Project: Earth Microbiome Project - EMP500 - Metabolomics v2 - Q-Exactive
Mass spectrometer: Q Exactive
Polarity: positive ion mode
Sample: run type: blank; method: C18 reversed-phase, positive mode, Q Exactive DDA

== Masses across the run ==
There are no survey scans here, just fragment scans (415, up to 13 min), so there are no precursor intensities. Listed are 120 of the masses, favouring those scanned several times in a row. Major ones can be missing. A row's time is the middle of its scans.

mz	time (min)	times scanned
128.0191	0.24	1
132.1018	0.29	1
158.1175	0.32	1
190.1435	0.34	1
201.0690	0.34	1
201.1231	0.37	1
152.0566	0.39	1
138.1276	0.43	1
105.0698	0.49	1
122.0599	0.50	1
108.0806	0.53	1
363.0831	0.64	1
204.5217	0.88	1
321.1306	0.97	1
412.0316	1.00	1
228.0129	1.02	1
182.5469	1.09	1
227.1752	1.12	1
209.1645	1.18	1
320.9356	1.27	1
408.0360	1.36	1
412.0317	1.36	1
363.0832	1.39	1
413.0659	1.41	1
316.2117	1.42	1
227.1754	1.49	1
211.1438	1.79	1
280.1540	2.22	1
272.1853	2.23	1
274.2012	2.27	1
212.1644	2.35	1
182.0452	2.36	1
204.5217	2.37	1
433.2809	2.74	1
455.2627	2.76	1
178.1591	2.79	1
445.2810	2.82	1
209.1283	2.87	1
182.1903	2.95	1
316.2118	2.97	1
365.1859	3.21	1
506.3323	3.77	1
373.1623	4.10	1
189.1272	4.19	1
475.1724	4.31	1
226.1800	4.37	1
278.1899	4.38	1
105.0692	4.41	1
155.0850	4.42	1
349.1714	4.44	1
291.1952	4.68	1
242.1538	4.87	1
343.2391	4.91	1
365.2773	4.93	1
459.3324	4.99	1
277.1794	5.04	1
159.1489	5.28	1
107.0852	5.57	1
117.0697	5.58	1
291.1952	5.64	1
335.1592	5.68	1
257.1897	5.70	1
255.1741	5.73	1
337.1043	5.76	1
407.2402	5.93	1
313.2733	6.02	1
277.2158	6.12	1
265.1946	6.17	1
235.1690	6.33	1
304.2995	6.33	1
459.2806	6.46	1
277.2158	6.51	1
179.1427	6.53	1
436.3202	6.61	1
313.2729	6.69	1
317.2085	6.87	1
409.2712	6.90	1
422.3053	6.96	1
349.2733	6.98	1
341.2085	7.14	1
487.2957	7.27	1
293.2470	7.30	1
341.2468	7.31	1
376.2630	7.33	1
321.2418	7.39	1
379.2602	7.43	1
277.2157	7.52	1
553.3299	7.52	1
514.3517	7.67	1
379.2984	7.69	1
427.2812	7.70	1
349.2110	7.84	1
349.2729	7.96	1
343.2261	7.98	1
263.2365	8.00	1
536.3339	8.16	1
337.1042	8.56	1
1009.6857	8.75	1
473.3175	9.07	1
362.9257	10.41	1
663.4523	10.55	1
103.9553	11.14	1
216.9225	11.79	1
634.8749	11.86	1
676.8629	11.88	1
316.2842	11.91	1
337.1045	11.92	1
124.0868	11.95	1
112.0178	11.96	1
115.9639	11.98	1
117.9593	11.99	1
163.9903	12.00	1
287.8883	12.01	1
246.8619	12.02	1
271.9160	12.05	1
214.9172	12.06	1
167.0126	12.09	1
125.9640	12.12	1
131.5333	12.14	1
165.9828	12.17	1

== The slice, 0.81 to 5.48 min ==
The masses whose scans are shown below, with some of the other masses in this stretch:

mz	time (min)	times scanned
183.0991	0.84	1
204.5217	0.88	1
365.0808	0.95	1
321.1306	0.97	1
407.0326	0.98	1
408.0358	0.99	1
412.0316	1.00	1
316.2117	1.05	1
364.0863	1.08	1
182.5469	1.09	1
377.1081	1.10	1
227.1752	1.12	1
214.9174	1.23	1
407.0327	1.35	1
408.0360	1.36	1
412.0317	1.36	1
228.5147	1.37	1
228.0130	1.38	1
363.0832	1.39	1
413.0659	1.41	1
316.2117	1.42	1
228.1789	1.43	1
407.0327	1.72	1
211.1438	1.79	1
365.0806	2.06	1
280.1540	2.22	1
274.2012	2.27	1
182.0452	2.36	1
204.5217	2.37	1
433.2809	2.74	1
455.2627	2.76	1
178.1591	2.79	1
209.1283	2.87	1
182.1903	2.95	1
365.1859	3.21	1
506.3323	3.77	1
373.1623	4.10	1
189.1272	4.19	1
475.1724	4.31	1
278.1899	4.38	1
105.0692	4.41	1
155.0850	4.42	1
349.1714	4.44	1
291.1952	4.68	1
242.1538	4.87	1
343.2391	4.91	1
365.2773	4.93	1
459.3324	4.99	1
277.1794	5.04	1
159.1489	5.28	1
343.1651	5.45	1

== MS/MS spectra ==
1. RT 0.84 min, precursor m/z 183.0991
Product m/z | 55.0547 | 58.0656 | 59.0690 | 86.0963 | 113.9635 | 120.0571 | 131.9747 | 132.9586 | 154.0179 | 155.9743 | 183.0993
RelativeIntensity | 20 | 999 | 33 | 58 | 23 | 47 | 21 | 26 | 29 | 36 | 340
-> Likely inorganic or metal-containing ion. A better scan would help confirm this. (p = 0.78)

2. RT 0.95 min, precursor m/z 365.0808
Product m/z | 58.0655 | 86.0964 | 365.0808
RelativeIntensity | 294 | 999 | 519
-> By mass alone: 86.0964 C5H12N+. Often a marker: 86.0964 (leucine or isoleucine immonium); isomers are possible. Tentative formulas, best first: C18H19Cl2N2O2+, score 0.13. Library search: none.

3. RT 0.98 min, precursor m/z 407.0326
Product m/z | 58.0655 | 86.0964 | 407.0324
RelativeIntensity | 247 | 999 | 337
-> Ion C15H25Br2N2O+, likely [M+H]+ of C15H24Br2N2O; structure open. (p = 0.80). Likely class: Benzene and substituted derivatives.
Possible structures for C15H24Br2N2O [M+H]+ (probability): Aplysamine-1, CN(C)CCCOc1c(Br)cc(CCN(C)C)cc1Br: 46%; CNCCCc1cc(Br)c(OCCCN(C)C)c(Br)c1 (in silico): 3%; something else: 51%
Peak assignments: 407.0324 C15H25Br2N2O+ (precursor); 86.0964 C5H12N+; 58.0655 C3H8N+

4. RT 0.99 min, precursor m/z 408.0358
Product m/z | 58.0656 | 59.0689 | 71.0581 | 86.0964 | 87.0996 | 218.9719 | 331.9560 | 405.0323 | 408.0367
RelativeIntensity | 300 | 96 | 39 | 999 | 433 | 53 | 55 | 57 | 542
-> Ion C15H25Br2N2O+, likely [M+H]+ of C15H24Br2N2O; structure open. The selected precursor is its M+1 isotope peak. (p = 0.74)

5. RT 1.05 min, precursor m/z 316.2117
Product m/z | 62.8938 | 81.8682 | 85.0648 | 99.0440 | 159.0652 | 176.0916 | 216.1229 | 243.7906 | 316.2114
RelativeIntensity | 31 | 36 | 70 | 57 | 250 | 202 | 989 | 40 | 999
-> [M+H]+ of C16H29NO5; best candidate, uncertain: COC(=O)CCC(=O)OCCN1C(C)(C)CC(O)CC1(C)C. (p = 0.64).
Possible structures for C16H29NO5 [M+H]+ (probability): COC(=O)CCC(=O)OCCN1C(C)(C)CC(O)CC1(C)C: 64%; C=C(CC(=O)OC)OOCCN1C(C)(C)CC(O)CC1(C)C: 6%; COC(=O)CCC(=O)OCCN1C(C)(C)CCC(O)C1(C)C: 3%; something else: 27%
Peak assignments: 316.2114 C16H30NO5+ (precursor); 216.1229 C10H18NO4+; 176.0916 C7H14NO4+; 159.0652 C7H11O4+; 99.0440 C5H7O2+; 85.0648 C5H9O+

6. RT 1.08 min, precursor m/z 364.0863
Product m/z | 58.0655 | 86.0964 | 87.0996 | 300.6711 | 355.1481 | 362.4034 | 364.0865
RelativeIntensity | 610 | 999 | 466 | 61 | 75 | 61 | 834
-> By mass alone: 86.0964 C5H12N+, 58.0655 C3H8N+. Often a marker: 86.0964 (leucine or isoleucine immonium); isomers are possible. No confident formula. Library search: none.

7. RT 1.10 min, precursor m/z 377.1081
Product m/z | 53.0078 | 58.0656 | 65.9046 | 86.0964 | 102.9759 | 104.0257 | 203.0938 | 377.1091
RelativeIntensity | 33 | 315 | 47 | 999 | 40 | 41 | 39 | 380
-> Ion C19H22ClN2O2S+, likely [M+H]+ of C19H21ClN2O2S; structure open. (p = 0.71). Likely class: Benzothiazines.
Possible structures for C19H21ClN2O2S [M+H]+ (probability): CC(=O)Oc1ccc2c(c1)N(CCCN(C)C)c1cc(Cl)ccc1S2: 9%; CCN(CC)CCC(=O)N1c2ccccc2S(=O)c2ccc(Cl)cc21 (in silico): 6%; CC(=O)Oc1cc2c(cc1Cl)N(CCCN(C)C)c1ccccc1S2: 5%; CCN(CC)CCC(=O)N1c2ccccc2Sc2ccc(Cl)c(O)c21 (in silico): 3%; something else: 77%
Peak assignments: 377.1091 C19H22ClN2O2S+ (precursor); 104.0257 C4H7ClN+; 86.0964 C5H12N+; 58.0656 C3H8N+

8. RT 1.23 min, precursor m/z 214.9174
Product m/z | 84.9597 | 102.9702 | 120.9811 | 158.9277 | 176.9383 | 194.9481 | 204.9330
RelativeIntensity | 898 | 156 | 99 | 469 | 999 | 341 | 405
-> Likely inorganic or metal-containing ion. (p = 0.80)

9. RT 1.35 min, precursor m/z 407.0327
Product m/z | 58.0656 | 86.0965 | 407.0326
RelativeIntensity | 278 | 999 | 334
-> Ion C15H25Br2N2O+, likely [M+H]+ of C15H24Br2N2O; structure open. (p = 0.80). Likely class: Benzene and substituted derivatives.
Possible structures for C15H24Br2N2O [M+H]+ (probability): Aplysamine-1, CN(C)CCCOc1c(Br)cc(CCN(C)C)cc1Br: 46%; CNCCCc1cc(Br)c(OCCCN(C)C)c(Br)c1 (in silico): 3%; something else: 51%
Peak assignments: 407.0326 C15H25Br2N2O+ (precursor); 86.0965 C5H12N+; 58.0656 C3H8N+

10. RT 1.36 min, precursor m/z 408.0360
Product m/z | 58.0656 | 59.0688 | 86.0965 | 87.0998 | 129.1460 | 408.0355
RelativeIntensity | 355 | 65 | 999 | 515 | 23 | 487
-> Ion C15H25Br2N2O+, likely [M+H]+ of C15H24Br2N2O; structure open. The selected precursor is its M+1 isotope peak. (p = 0.72)

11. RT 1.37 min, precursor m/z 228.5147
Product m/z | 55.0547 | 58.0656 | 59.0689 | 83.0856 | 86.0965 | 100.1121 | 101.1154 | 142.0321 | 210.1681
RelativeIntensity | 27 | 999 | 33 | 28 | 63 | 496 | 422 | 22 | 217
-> No confident formula. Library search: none.

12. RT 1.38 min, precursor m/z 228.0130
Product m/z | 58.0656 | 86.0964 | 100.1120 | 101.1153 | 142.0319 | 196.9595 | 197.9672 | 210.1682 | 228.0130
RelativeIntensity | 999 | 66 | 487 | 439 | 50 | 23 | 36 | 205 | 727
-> No confident formula. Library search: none.

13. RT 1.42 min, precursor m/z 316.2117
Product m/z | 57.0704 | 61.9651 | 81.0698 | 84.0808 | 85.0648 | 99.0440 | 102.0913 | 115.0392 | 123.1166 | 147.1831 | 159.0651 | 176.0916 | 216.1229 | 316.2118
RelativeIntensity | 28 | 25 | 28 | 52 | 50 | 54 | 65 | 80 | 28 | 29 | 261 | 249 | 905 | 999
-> [M+H]+ of C16H29NO5; best candidate, uncertain: COC(=O)CCC(=O)OCCN1C(C)(C)CC(O)CC1(C)C. (p = 0.66).
Possible structures for C16H29NO5 [M+H]+ (probability): COC(=O)CCC(=O)OCCN1C(C)(C)CC(O)CC1(C)C: 66%; C=C(CC(=O)OC)OOCCN1C(C)(C)CC(O)CC1(C)C: 6%; COC(=O)CCC(=O)OCCN1C(C)(C)CCC(O)C1(C)C: 3%; something else: 25%
Peak assignments: 316.2118 C16H30NO5+ (precursor); 216.1229 C10H18NO4+; 176.0916 C7H14NO4+; 159.0651 C7H11O4+; 115.0392 C5H7O3+; 102.0913 C5H12NO+; 99.0440 C5H7O2+; 85.0648 C5H9O+; 84.0808 C5H10N+

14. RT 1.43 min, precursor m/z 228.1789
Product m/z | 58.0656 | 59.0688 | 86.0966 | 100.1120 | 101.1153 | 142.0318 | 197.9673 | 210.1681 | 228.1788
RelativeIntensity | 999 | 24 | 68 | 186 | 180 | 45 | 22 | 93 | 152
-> Best ion formula, uncertain: C12H23N2O2+. The selected precursor is its M+1 isotope peak. (p = 0.68)

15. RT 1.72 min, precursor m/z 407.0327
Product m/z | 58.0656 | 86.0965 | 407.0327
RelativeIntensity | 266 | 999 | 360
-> Ion C15H25Br2N2O+, likely [M+H]+ of C15H24Br2N2O; structure open. (p = 0.80). Likely class: Benzene and substituted derivatives.
Possible structures for C15H24Br2N2O [M+H]+ (probability): Aplysamine-1, CN(C)CCCOc1c(Br)cc(CCN(C)C)cc1Br: 46%; CNCCCc1cc(Br)c(OCCCN(C)C)c(Br)c1 (in silico): 3%; something else: 51%
Peak assignments: 407.0327 C15H25Br2N2O+ (precursor); 86.0965 C5H12N+; 58.0656 C3H8N+

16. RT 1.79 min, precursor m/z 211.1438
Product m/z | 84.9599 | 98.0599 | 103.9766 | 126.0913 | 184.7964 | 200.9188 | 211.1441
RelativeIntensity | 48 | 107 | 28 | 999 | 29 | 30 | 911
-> [M+H]+ of C11H18N2O2; best candidate, uncertain: 1-[3-(2-oxopyrrolidin-1-yl)propyl]pyrrolidin-2-one, O=C1CCCN1CCCN1CCCC1=O. (p = 0.62).
Possible structures for C11H18N2O2 [M+H]+ (probability): 1-[3-(2-oxopyrrolidin-1-yl)propyl]pyrrolidin-2-one, O=C1CCCN1CCCN1CCCC1=O: 62%; something else: 38%
Peak assignments: 211.1441 C11H19N2O2+ (precursor); 126.0913 C7H12NO+ (loss of C4H7NO); 98.0599 C5H8NO+

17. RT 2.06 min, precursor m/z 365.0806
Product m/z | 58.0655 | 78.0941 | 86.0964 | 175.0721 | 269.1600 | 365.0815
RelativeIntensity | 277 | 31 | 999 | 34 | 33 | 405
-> By mass alone: 86.0964 C5H12N+, 58.0655 C3H8N+. Often a marker: 86.0964 (leucine or isoleucine immonium); isomers are possible. No confident formula. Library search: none.

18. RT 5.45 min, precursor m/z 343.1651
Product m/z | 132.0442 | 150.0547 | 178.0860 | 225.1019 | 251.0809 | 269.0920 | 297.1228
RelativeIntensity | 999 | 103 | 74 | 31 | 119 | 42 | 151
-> [M+H]+ of C19H22N2O4; a weak lead is CCOC(=O)Nc1ccccc1Cc1ccccc1NC(=O)OCC or something close to it. (p = 0.52). Likely class: Benzene and substituted derivatives.
Possible structures for C19H22N2O4 [M+H]+ (probability): CCOC(=O)Nc1ccccc1Cc1ccccc1NC(=O)OCC: 32%; CCOC(=O)Nc1ccc(Cc2ccc(NC(=O)OCC)cc2)cc1: 26%; CCOC(=O)Nc1ccc(Cc2ccccc2NC(=O)OCC)cc1: 6%; something else: 36%
Peak assignments: 297.1228 C17H17N2O3+ (loss of C2H6O); 269.0920 C15H13N2O3+ (loss of C4H10O); 178.0860 C10H12NO2+; 150.0547 C8H8NO2+; 132.0442 C8H6NO+

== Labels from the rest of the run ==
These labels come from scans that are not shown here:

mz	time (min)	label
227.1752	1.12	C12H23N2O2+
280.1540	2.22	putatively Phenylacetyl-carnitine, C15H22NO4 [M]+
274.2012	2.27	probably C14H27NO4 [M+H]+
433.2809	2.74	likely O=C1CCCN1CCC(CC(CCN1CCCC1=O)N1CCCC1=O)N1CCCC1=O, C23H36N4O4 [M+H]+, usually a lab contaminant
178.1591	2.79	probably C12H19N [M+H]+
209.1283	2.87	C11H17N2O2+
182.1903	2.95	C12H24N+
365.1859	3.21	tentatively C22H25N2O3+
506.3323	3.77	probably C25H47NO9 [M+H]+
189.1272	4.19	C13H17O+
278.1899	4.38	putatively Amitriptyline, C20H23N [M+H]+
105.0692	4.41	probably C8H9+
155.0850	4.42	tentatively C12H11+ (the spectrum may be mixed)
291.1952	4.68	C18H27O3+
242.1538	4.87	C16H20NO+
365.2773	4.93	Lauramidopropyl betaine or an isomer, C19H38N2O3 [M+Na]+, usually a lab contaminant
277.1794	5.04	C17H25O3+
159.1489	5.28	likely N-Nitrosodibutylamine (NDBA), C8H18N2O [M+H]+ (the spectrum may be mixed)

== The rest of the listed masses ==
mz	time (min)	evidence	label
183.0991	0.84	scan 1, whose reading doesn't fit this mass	not assigned
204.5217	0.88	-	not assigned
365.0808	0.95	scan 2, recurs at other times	not assigned (perhaps background, or a peak's tail)
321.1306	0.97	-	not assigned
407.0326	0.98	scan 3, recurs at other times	probably C15H24Br2N2O [M+H]+ (perhaps background, or a peak's tail)
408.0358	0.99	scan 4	perhaps an isotope peak of C15H25Br2N2O+
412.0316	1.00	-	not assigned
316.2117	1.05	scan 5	tentatively COC(=O)CCC(=O)OCCN1C(C)(C)CC(O)CC1(C)C, C16H29NO5 [M+H]+, usually a lab contaminant
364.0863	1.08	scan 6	not assigned
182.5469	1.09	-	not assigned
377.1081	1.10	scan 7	probably C19H21ClN2O2S [M+H]+
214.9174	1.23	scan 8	probably an inorganic or metal-containing ion
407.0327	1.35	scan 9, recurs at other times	probably C15H24Br2N2O [M+H]+ (perhaps background, or a peak's tail)
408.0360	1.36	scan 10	perhaps an isotope peak of C15H25Br2N2O+
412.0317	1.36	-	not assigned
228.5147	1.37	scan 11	not assigned
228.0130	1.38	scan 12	not assigned
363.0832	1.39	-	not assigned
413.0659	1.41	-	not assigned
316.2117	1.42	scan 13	tentatively COC(=O)CCC(=O)OCCN1C(C)(C)CC(O)CC1(C)C, C16H29NO5 [M+H]+, usually a lab contaminant
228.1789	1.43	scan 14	perhaps an isotope peak of C12H23N2O2+
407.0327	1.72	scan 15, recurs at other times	probably C15H24Br2N2O [M+H]+ (perhaps background, or a peak's tail)
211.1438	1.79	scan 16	tentatively 1-[3-(2-oxopyrrolidin-1-yl)propyl]pyrrolidin-2-one, C11H18N2O2 [M+H]+
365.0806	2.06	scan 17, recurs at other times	not assigned (perhaps background, or a peak's tail)
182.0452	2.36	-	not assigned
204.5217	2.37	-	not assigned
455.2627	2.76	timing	probably [M+Na]+ of the molecule that gives 433.2809 (C23H36N4O4), usually a lab contaminant
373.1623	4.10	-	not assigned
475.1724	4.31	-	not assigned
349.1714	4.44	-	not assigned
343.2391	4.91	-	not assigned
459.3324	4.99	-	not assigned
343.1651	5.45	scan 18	tentatively CCOC(=O)Nc1ccccc1Cc1ccccc1NC(=O)OCC or an isomer, C19H22N2O4 [M+H]+, usually a lab contaminant

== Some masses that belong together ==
- At 2.74 min, 2 masses probably come from one molecule, likely O=C1CCCN1CCC(CC(CCN1CCCC1=O)N1CCCC1=O)N1CCCC1=O (C23H36N4O4), usually a lab contaminant: 433.2809 [M+H]+ and 455.2627 [M+Na]+.